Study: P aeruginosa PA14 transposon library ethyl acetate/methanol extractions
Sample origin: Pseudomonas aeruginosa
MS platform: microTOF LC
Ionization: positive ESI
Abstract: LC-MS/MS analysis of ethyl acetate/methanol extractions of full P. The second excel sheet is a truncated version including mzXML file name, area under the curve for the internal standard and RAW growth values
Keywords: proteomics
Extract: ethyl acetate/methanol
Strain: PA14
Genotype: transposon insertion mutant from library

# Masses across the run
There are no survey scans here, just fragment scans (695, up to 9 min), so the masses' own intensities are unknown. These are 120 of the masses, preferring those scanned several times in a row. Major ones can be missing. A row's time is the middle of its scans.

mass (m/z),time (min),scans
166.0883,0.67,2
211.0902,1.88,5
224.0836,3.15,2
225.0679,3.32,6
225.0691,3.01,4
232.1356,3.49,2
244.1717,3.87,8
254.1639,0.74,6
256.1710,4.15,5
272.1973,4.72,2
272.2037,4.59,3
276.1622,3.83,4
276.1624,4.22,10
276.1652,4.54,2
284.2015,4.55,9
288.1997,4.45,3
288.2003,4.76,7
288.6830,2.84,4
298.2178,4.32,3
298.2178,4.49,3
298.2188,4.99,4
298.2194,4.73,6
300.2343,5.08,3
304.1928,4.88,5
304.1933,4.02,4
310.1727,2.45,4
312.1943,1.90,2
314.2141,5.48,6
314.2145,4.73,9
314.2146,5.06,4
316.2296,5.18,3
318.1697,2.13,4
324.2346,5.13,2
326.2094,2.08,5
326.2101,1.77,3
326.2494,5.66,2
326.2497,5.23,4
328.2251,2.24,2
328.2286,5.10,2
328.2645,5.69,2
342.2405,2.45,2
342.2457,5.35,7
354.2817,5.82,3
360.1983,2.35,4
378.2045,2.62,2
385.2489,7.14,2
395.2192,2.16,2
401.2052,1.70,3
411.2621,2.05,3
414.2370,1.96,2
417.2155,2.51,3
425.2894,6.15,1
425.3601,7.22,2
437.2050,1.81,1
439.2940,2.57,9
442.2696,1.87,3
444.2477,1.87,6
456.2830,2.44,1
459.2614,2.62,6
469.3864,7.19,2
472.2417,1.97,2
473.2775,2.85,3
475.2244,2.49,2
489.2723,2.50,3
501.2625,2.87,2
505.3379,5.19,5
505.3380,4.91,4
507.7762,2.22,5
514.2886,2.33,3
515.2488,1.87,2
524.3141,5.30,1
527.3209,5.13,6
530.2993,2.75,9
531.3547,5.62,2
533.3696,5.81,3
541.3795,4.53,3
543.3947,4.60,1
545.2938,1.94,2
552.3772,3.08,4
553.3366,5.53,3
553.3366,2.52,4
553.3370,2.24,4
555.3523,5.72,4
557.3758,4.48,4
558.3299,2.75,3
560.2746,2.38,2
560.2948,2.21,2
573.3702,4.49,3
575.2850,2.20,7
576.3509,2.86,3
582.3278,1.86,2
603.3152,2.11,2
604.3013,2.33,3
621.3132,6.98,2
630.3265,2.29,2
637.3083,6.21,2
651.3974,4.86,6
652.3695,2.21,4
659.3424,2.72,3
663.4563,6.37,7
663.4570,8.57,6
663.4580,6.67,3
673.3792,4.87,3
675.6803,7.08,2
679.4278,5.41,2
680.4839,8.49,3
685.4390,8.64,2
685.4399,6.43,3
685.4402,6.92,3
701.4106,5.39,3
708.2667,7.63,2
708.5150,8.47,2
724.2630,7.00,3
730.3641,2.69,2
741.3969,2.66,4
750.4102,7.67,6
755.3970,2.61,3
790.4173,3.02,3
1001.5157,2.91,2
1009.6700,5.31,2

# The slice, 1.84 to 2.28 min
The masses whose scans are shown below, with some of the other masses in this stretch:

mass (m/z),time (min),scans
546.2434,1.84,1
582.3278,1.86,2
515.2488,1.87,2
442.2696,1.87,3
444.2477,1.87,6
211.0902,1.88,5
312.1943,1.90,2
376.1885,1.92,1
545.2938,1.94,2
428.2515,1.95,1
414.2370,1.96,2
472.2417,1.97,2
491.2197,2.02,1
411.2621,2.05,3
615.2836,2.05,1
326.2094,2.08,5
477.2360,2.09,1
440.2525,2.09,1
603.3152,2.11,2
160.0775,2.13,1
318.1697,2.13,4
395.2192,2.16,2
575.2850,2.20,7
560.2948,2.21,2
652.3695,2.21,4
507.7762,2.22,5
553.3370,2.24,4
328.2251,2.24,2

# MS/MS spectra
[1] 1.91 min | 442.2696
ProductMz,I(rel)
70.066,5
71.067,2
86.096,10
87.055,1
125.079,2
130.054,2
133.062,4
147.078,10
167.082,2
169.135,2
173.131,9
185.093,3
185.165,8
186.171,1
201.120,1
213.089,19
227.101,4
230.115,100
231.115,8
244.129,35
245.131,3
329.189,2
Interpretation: Ion C20H36N5O6+, likely [M+H]+ of C20H35N5O6; structure open.
Possible structures for C20H35N5O6 [M+H]+ (probability): CCC(C)C(N)C(=O)NC(C(=O)N1CCCC1C(=O)NC(CC(N)=O)C(=O)O)C(C)C (in silico) (6%) | CC(C)CC(N)C(=O)NC(C(=O)N1CCCC1C(=O)NC(CC(N)=O)C(=O)O)C(C)C (in silico) (4%) | other (90%)
Assigned peaks: 70.066 C4H8N+ | 86.096 C5H12N+ | 133.062 C4H9N2O3+ | 147.078 C5H11N2O3+ | 173.131 C13H17+ | 185.165 C10H21N2O+ | 244.129 C10H18N3O4+

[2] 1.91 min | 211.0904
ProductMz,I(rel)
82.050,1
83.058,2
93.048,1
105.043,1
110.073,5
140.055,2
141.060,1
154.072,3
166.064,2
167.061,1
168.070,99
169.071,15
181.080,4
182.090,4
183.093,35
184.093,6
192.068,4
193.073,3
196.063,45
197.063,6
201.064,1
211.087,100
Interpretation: Likely Pyocyanin, C[n+]1c2ccccc2nc2c([O-])cccc21 (C13H10N2O, [M+H]+). Likely class: Diazanaphthalenes.
Possible structures for C13H10N2O [M+H]+ (probability): Pyocyanin, C[n+]1c2ccccc2nc2c([O-])cccc21 (90%) | other (10%)
Assigned peaks: 183.093 C12H11N2+ loss of CO | 211.087 precursor

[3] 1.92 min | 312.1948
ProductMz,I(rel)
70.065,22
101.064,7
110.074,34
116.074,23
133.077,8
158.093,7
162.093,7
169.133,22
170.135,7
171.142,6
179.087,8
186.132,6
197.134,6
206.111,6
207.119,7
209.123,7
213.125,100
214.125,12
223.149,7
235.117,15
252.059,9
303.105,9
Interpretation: [M+H]+ of C15H25N3O4; probably Val-pro-pro, CC(C)C(N)C(=O)N1CCCC1C(=O)N1CCCC1C(=O)O or a near isomer.
Assigned peaks: 70.065 C4H8N+ | 133.077 C8H9N2+ | 158.093 C6H12N3O2+ | 169.133 C9H17N2O+ | 179.087 C14H11+ | 213.125 C10H17N2O3+ loss of C5H9NO | 214.125 C14H16NO+

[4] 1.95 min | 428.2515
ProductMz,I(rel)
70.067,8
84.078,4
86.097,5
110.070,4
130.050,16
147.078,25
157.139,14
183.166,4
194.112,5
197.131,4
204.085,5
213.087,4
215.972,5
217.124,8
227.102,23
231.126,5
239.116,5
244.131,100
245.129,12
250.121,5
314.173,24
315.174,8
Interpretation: Ion C19H34N5O6+, likely [M+H]+ of C19H33N5O6; structure open. A better scan would help confirm this.
Possible structures for C19H33N5O6 [M+H]+ (probability): CCC(C)C(NC(=O)C(C)N)C(=O)N1CCCC1C(=O)NC(CCC(N)=O)C(=O)O (in silico) (12%) | CC(C)CC(NC(=O)C(C)N)C(=O)N1CCCC1C(=O)NC(CCC(N)=O)C(=O)O (in silico) (8%) | other (80%)
Assigned peaks: 70.067 C4H8N+ | 86.097 C5H12N+ | 130.050 C5H8NO3+ | 147.078 C5H11N2O3+ | 194.112 C6H16N3O4+ | 197.131 C15H17+ | 213.087 C9H13N2O4+ | 217.124 C14H17O2+ | 227.102 C10H15N2O4+ | 231.126 C12H15N4O+ | 239.116 C10H15N4O3+ | 244.131 C10H18N3O4+ | 314.173 C14H24N3O5+

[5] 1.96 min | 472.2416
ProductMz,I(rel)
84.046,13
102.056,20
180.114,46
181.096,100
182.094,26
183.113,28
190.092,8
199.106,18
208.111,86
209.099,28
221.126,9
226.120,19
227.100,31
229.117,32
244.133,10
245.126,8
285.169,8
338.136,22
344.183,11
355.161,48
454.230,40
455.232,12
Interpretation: Ion formula probably C20H34N5O8+. A better scan would help confirm this.
Assigned peaks: 102.056 C4H8NO2+ | 180.114 C9H14N3O+ | 183.113 C9H15N2O2+ | 190.092 C5H12N5O3+ | 208.111 C15H14N+ | 221.126 C7H17N4O4+ | 244.133 C15H18NO2+ | 338.136 C15H20N3O6+ | 344.183 C15H26N3O6+ | 355.161 C15H23N4O6+ | 454.230 C20H32N5O7+ loss of H2O

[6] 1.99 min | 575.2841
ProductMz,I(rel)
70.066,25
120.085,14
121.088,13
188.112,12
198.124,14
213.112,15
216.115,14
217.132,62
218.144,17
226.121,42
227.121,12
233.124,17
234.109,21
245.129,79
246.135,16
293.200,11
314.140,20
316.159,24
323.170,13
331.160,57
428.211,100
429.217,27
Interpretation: Tentatively NC(=O)CCC(NC(=O)C1CCCN1C(=O)C1CCCN1C(=O)C(N)Cc1ccccc1)C(=O)NC(CO)C(=O)O or a related isomer (C27H38N6O8, [M+H]+). A better scan would help confirm this.
Assigned peaks: 70.066 C4H8N+ | 198.124 C9H16N3O2+ | 226.121 C15H16NO+ | 227.121 C7H19N2O6+ | 233.124 C8H17N4O4+ | 234.109 C8H16N3O5+ | 245.129 C14H17N2O2+

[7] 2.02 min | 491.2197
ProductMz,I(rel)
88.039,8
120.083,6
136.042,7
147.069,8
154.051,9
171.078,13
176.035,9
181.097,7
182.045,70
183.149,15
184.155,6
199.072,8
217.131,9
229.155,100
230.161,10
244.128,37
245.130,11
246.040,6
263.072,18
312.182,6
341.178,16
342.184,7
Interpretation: Ion formula probably C20H35N4O8S+.
Assigned peaks: 88.039 C3H6NO2+ | 120.083 C5H14NS+ | 136.042 C4H10NO2S+ | 147.069 C4H11N4S+ | 171.078 C7H11N2O3+ | 176.035 C9H6NO3+ | 181.097 C9H13N2O2+ | 182.045 C8H8NO4+ | 183.149 C10H19N2O+ | 199.072 C8H11N2O4+ | 217.131 C8H17N4O3+ | 229.155 C11H21N2O3+ | 244.128 C10H18N3O4+

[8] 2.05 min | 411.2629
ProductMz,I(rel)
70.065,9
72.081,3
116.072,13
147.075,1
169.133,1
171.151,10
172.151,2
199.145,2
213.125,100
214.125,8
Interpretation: [M+H]+ of C20H34N4O5; probably CC(C)C(N)C(=O)NC(C(=O)N1CCCC1C(=O)N1CCCC1C(=O)O)C(C)C or a near isomer.
Assigned peaks: 70.065 C4H8N+ | 116.072 C5H10NO2+ | 171.151 C9H19N2O+ | 213.125 C10H17N2O3+

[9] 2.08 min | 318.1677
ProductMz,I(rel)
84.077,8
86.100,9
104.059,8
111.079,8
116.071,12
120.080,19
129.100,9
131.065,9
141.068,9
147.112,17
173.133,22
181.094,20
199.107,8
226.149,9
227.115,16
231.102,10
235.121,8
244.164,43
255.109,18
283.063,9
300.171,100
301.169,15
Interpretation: Ion formula probably C18H24NO4+. A better scan would help confirm this. Much of the strong signal is not assigned to this ion.

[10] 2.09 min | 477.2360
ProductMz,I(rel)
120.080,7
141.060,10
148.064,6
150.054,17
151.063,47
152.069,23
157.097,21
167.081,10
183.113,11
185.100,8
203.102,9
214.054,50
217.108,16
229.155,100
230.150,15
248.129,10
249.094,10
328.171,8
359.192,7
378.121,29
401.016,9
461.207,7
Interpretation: Ion C20H37N4O7S+, likely [M+H]+ of C20H36N4O7S; structure open. A better scan would help confirm this.
Assigned peaks: 120.080 C8H10N+ | 150.054 C8H8NO2+ | 157.097 C7H13N2O2+ | 167.081 C8H11N2O2+ | 183.113 C9H15N2O2+ | 185.100 C10H17OS+ | 203.102 C8H15N2O4+ | 214.054 C9H12NO3S+ | 229.155 C11H21N2O3+ | 230.150 C10H20N3O3+ | 328.171 C15H26N3O3S+ | 461.207 C19H33N4O7S+ loss of CH4

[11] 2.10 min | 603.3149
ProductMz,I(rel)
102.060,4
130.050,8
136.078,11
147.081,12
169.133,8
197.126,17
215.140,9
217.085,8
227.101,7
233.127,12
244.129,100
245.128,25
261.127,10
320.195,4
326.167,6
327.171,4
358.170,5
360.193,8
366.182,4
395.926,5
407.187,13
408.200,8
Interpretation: [M+H]+ of C29H42N6O8; probably CC(C)C(N)C(=O)N1CCCC1C(=O)NC(Cc1ccc(O)cc1)C(=O)N1CCCC1C(=O)NC(CCC(N)=O)C(=O)O or a near isomer.
Assigned peaks: 130.050 C5H8NO3+ | 147.081 C10H11O+ | 169.133 C9H17N2O+ | 215.140 C10H19N2O3+ | 233.127 C13H17N2O2+ | 244.129 C10H18N3O4+ | 245.128 C14H17N2O2+ | 261.127 C19H17O+ | 358.170 C14H24N5O6+

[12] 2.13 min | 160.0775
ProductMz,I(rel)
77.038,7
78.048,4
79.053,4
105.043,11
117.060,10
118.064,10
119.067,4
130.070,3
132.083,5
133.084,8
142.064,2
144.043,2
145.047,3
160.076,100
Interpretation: Ion C10H10NO+, likely [M+H]+ of C10H9NO; structure open.

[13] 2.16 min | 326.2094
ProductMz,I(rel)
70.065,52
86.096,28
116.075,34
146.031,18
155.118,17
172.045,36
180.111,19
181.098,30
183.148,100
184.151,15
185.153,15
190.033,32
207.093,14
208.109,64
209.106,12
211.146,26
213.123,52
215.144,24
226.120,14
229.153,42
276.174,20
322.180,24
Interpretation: Ion formula probably C16H28N3O4+.
Possible structures for C16H27N3O4 [M+H]+ (probability): Ile-Pro-Pro, CCC(C)C(N)C(=O)N1CCCC1C(=O)N1CCCC1C(=O)O (32%) | Leu-Pro-Pro, CC(C)CC(N)C(=O)N1CCCC1C(=O)N1CCCC1C(=O)O (11%) | Pro-Ile-Pro, CCC(C)C(NC(=O)C1CCCN1)C(=O)N1CCCC1C(=O)O (5%) | Pro-Leu-Pro, CC(C)CC(NC(=O)C1CCCN1)C(=O)N1CCCC1C(=O)O (4%) | other (48%)
Assigned peaks: 70.065 C4H8N+ | 86.096 C5H12N+ | 155.118 C8H15N2O+ | 181.098 C9H13N2O2+ | 183.148 C10H19N2O+ | 209.106 C14H13N2+ | 211.146 C11H19N2O2+ | 213.123 C10H17N2O3+ | 215.144 C15H19O+ | 226.120 C10H16N3O3+ | 229.153 C11H21N2O3+ loss of C5H7NO | 276.174 C15H22N3O2+

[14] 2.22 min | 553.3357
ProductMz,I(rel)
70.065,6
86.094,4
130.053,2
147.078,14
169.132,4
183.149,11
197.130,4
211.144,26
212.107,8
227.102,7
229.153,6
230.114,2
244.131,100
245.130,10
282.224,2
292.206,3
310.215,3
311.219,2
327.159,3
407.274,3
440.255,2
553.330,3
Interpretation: Tentatively CC(C)CC(N)C(=O)N1CCCC1C(=O)NC(C(=O)N1CCCC1C(=O)NC(CCC(N)=O)C(=O)O)C(C)C or a related isomer (C26H44N6O7, [M+H]+).
Assigned peaks: 70.065 C4H8N+ | 147.078 C5H11N2O3+ | 183.149 C10H19N2O+ | 211.144 C11H19N2O2+ | 212.107 C14H14NO+ | 229.153 C11H21N2O3+ | 553.330 precursor

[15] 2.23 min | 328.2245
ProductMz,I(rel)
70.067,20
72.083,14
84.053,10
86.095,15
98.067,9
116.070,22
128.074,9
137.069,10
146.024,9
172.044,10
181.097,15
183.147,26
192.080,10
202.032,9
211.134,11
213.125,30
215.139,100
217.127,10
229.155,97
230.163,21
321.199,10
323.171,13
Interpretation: Ion formula probably C16H30N3O4+.
Possible structures for C16H29N3O4 [M+H]+ (probability): Ile-Pro-Val, CCC(C)C(N)C(=O)N1CCCC1C(=O)NC(C(=O)O)C(C)C (18%) | CCC(C)C(NC(=O)C1CCCN1C(=O)C(N)C(C)C)C(=O)O (10%) | Diprotin B, CC(C)CC(NC(=O)C1CCCN1C(=O)C(N)C(C)C)C(=O)O (5%) | other (67%)
Assigned peaks: 70.067 C4H8N+ | 86.095 C5H12N+ | 116.070 C5H10NO2+ | 137.069 C7H9N2O+ | 181.097 C9H13N2O2+ | 183.147 C10H19N2O+ | 211.134 C12H19O3+ | 215.139 C10H19N2O3+ | 229.155 C11H21N2O3+ loss of C5H9NO

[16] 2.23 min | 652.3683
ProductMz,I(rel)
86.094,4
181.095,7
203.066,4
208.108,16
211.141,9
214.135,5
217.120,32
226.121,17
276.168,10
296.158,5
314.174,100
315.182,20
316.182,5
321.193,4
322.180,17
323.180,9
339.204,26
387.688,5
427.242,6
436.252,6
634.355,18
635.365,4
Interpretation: Ion C30H50N7O9+, likely [M+H]+ of C30H49N7O9; structure open. Likely class: Polypeptides.
Possible structures for C30H49N7O9 [M+H]+ (probability): CC(C)CC(NC(=O)C1CCCN1C(=O)C(N)CCC(N)=O)C(=O)N1CCCC1C(=O)N1CCCC1C(=O)NC(C(=O)O)C(C)O (in silico) (13%) | other (87%)
Assigned peaks: 208.108 C10H14N3O2+ | 211.141 C6H19N4O4+ | 214.135 C13H16N3+ | 634.355 C30H48N7O8+ loss of H2O

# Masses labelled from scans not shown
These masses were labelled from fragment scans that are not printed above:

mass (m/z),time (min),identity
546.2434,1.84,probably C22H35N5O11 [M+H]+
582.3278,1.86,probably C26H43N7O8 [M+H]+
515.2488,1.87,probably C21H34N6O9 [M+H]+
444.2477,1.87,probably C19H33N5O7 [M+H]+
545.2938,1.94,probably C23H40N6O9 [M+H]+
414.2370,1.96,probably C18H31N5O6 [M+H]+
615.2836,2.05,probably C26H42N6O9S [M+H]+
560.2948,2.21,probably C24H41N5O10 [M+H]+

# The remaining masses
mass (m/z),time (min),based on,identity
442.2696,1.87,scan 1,probably C20H35N5O6 [M+H]+
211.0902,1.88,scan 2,"likely Pyocyanin, C13H10N2O [M+H]+"
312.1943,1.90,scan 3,"likely Val-pro-pro or an isomer, C15H25N3O4 [M+H]+"
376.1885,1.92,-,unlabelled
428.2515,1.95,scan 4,probably C19H33N5O6 [M+H]+
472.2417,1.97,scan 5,tentatively C20H34N5O8+
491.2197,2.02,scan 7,tentatively C20H35N4O8S+
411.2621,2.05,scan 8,"likely CC(C)C(N)C(=O)NC(C(=O)N1CCCC1C(=O)N1CCCC1C(=O)O)C(C)C or an isomer, C20H34N4O5 [M+H]+"
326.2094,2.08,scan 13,tentatively C16H28N3O4+
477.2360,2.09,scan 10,probably C20H36N4O7S [M+H]+
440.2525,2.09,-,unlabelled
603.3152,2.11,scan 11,"likely CC(C)C(N)C(=O)N1CCCC1C(=O)NC(Cc1ccc(O)cc1)C(=O)N1CCCC1C(=O)NC(CCC(N)=O)C(=O)O or an isomer, C29H42N6O8 [M+H]+"
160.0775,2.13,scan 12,probably C10H9NO [M+H]+
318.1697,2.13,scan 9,tentatively C18H24NO4+ (the spectrum may be mixed)
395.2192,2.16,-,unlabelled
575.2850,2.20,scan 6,"tentatively NC(=O)CCC(NC(=O)C1CCCN1C(=O)C1CCCN1C(=O)C(N)Cc1ccccc1)C(=O)NC(CO)C(=O)O or an isomer, C27H38N6O8 [M+H]+"
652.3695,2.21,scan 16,probably C30H49N7O9 [M+H]+
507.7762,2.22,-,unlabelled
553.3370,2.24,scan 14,"tentatively CC(C)CC(N)C(=O)N1CCCC1C(=O)NC(C(=O)N1CCCC1C(=O)NC(CCC(N)=O)C(=O)O)C(C)C or an isomer, C26H44N6O7 [M+H]+"
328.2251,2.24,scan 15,tentatively C16H30N3O4+